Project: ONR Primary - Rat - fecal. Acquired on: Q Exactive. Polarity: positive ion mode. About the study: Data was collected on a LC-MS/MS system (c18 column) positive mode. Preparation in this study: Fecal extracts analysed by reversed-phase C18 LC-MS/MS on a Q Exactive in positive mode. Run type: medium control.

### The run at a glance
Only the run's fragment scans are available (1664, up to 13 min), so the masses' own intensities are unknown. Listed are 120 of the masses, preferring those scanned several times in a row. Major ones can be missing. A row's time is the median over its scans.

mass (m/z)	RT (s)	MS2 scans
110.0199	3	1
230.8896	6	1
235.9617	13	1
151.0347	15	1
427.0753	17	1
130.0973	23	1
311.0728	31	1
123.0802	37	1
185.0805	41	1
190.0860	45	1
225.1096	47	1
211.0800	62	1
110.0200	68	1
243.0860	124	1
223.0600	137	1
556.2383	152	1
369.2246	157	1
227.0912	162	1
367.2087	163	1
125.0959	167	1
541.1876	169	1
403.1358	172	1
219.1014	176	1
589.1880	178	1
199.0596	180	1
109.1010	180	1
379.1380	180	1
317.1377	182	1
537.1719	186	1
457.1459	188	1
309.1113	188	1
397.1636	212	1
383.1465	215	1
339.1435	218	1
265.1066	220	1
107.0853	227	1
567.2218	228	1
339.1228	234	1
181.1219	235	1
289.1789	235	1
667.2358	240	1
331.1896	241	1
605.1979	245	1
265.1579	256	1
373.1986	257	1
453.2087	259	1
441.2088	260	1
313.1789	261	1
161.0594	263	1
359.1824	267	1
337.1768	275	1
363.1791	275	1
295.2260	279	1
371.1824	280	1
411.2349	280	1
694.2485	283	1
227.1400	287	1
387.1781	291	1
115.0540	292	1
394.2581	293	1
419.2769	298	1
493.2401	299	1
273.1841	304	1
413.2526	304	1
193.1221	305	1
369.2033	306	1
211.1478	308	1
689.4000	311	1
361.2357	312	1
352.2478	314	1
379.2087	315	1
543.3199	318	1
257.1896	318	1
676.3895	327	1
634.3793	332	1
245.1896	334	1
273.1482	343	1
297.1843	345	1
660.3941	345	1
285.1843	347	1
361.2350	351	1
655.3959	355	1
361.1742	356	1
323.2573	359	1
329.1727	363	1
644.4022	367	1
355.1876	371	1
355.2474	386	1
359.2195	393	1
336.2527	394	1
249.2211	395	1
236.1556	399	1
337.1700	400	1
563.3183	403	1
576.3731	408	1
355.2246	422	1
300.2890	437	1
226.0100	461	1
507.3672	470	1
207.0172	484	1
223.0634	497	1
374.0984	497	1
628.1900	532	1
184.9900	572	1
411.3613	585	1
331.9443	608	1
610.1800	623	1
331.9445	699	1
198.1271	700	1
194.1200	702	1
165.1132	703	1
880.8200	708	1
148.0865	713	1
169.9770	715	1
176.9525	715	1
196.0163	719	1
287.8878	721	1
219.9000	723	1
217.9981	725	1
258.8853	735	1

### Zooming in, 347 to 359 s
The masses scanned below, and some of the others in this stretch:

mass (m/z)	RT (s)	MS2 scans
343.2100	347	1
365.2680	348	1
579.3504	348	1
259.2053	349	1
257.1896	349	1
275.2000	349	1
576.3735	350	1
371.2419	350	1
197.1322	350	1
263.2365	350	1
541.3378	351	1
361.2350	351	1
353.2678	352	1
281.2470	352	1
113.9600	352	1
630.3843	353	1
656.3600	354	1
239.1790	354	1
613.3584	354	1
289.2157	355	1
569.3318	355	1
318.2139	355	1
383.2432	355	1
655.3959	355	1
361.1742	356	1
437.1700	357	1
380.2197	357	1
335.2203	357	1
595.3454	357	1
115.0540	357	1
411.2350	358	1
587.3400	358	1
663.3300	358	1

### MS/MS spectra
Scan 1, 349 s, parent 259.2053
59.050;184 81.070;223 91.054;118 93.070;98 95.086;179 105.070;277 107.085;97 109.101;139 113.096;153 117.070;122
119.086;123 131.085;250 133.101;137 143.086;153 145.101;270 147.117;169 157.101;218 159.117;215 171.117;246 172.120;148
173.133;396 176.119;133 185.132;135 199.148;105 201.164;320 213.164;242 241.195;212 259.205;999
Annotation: The ion is C18H27O+. Estimated probability 1.00.

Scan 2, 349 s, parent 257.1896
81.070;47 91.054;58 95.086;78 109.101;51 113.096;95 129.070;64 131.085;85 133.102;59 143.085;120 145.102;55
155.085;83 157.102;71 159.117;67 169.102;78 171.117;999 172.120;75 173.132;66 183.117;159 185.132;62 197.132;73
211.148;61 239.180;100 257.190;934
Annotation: The ion is C18H25O+. Estimated probability 0.99.

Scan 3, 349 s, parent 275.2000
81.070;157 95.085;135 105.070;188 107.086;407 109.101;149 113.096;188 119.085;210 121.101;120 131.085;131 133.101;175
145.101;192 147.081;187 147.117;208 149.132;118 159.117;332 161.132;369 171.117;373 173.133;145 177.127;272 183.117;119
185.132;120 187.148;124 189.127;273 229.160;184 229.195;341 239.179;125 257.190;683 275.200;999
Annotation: The ion is C18H27O2+. Estimated probability 0.99.

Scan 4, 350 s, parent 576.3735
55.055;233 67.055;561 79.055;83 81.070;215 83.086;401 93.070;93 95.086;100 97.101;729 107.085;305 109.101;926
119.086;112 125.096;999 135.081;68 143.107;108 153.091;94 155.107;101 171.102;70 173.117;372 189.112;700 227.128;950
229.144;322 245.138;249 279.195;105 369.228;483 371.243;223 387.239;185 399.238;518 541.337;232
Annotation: Ion formula probably C29H54NO10+.

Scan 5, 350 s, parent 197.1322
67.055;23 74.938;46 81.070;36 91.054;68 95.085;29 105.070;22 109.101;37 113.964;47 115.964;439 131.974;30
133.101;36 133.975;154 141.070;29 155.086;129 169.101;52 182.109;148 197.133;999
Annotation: Ion formula probably C15H17+.

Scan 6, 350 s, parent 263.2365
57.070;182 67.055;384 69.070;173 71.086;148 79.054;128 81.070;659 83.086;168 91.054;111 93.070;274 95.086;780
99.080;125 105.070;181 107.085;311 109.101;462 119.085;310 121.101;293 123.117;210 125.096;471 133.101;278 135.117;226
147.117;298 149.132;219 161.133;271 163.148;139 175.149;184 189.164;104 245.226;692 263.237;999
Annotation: The ion is C18H31O+. Estimated probability 1.00.

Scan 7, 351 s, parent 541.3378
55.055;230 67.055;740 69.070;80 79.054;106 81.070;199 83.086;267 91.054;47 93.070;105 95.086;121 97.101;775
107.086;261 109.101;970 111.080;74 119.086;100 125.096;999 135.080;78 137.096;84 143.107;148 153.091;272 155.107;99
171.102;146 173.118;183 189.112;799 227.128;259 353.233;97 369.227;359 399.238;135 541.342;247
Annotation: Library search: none. Ranked ion formulas (unconfirmed): C29H49O9+ 0.22. By mass alone: 125.096 C8H13O+, 109.101 C8H13+, 97.101 C7H13+, 83.086 C6H11+, 67.055 C5H7+.

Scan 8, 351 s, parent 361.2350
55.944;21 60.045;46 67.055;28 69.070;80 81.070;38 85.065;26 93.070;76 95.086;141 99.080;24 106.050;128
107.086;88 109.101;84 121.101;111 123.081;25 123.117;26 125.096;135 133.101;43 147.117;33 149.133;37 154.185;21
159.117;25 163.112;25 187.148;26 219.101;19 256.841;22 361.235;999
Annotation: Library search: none. No confident formula. By mass alone: 125.096 C8H13O+, 121.101 C9H13+, 107.086 C8H11+, 106.050 C3H8NO3+, 95.086 C7H11+.

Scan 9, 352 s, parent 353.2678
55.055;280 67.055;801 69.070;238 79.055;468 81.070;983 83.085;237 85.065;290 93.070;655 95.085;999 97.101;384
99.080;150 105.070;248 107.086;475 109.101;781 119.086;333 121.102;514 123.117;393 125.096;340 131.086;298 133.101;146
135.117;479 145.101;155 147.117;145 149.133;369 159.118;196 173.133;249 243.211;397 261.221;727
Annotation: [M+H]+ of MG 18:3, C21H36O4. Estimated probability 0.92.

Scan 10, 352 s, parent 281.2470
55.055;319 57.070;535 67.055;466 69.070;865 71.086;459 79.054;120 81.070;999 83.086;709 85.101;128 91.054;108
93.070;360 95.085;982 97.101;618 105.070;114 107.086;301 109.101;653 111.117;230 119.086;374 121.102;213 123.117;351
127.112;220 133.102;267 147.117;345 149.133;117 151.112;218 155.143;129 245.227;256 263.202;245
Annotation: The ion is C18H33O2+. Estimated probability 1.00.

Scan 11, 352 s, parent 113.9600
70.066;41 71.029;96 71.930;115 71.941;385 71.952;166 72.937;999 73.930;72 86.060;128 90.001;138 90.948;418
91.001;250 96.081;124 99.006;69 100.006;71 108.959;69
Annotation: Reads as inorganic or metal-containing ion. A better scan would help confirm this. Estimated probability 0.78.

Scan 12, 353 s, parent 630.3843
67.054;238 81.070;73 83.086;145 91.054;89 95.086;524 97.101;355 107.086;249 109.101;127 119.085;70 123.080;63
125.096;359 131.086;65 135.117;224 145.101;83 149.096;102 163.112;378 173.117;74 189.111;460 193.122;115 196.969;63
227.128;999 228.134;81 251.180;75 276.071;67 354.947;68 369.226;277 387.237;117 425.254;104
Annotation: Ion C32H56NO11+, likely [M+NH4]+ of C32H52O11; structure open. Estimated probability 0.71.

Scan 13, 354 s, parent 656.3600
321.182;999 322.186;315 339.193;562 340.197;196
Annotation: Ion formula probably C31H55NNaO12+. Another ion of the same compound would help confirm this. Estimated probability 0.84.

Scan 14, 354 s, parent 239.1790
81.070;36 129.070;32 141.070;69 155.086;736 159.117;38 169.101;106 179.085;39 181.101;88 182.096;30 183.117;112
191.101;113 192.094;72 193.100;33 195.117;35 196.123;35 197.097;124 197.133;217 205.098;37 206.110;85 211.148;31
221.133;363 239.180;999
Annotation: The ion is C18H23+. Estimated probability 0.99.

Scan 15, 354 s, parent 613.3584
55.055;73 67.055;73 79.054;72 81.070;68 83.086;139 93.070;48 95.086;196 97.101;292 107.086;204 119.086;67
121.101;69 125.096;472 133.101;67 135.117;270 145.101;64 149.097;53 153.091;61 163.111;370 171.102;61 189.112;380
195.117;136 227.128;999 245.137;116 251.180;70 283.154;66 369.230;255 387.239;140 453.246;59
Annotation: Appears at about the same time as scan 12, and together they fit one molecule, C32H52O11, as [M+NH4]+ there and [M+H]+ here. The ion is then C32H53O11+.

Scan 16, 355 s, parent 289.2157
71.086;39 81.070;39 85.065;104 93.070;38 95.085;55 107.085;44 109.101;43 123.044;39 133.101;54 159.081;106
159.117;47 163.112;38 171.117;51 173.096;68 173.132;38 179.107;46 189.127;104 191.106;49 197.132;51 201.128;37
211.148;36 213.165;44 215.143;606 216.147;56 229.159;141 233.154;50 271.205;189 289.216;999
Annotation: The ion is C19H29O2+. Estimated probability 1.00.

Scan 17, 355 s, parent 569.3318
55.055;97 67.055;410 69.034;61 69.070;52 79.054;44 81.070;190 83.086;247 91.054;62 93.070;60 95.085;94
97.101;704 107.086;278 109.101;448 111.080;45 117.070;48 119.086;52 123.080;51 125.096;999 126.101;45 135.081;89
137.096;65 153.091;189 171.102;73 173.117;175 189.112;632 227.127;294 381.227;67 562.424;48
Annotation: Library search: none. Ranked ion formulas (unconfirmed): C30H49O10+ 0.79. By mass alone: 125.096 C8H13O+, 109.101 C8H13+, 107.086 C8H11+, 97.101 C7H13+, 67.055 C5H7+.

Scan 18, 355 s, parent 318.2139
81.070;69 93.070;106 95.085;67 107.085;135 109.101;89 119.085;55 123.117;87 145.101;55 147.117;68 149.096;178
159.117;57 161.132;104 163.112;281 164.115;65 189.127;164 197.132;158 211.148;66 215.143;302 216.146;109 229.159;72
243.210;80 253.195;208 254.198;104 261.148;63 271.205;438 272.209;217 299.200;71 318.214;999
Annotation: Ion C20H29O3+, likely [M+H]+ of C20H28O3; structure open. The selected precursor is its M+1 isotope peak. Estimated probability 0.74.

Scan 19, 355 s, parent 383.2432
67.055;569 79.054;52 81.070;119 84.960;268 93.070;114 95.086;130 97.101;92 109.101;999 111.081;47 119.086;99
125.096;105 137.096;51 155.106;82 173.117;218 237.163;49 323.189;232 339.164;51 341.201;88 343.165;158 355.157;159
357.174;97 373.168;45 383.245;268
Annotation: Ion formula probably C21H35O6+. Possibly formed in the source. Estimated probability 0.83.

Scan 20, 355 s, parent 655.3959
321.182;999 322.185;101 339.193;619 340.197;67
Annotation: Ion formula probably C40H56NaO6+. Estimated probability 0.75.

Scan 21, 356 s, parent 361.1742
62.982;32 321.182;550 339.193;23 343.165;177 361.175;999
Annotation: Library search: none. Ranked ion formulas (unconfirmed): C15H31NaO6P+ 0.13. Losses from the precursor: H2O to 343.165.

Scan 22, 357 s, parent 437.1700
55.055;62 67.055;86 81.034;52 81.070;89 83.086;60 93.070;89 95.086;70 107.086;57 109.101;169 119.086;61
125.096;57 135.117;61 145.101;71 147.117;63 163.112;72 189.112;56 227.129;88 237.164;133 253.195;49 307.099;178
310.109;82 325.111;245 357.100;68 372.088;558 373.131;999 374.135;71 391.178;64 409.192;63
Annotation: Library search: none. No confident formula. By mass alone: 163.112 C11H15O+, 109.101 C8H13+, 93.070 C7H9+, 81.070 C6H9+, 67.055 C5H7+.

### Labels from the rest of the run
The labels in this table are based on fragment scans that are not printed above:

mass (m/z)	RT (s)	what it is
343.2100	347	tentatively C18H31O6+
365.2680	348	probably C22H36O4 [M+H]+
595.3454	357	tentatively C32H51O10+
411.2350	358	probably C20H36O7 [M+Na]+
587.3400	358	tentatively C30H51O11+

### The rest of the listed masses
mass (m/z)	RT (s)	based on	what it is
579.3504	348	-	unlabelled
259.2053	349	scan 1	C18H27O+
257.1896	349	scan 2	C18H25O+
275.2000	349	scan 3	C18H27O2+
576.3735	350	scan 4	tentatively C29H54NO10+
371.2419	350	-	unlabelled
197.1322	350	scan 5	tentatively C15H17+
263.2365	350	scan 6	C18H31O+
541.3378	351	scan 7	unlabelled
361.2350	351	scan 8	unlabelled
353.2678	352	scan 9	MG 18:3, C21H36O4 [M+H]+
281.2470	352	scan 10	C18H33O2+
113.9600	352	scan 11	probably an inorganic or metal-containing ion
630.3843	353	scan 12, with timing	probably [M+NH4]+ of the molecule that gives 613.3584 (C32H52O11)
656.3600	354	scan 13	tentatively C31H55NNaO12+
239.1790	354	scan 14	C18H23+
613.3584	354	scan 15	probably C32H52O11 [M+H]+
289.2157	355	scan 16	C19H29O2+
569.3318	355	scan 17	unlabelled
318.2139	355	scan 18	perhaps an isotope peak of C20H29O3+
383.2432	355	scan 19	tentatively C21H35O6+
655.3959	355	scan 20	tentatively C40H56NaO6+
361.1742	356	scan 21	unlabelled
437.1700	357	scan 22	unlabelled
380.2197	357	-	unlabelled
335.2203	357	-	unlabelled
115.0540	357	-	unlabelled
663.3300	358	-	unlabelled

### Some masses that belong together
- At 354 s, 2 masses probably come from one molecule, C32H52O11: 613.3584 [M+H]+ and 630.3843 [M+NH4]+.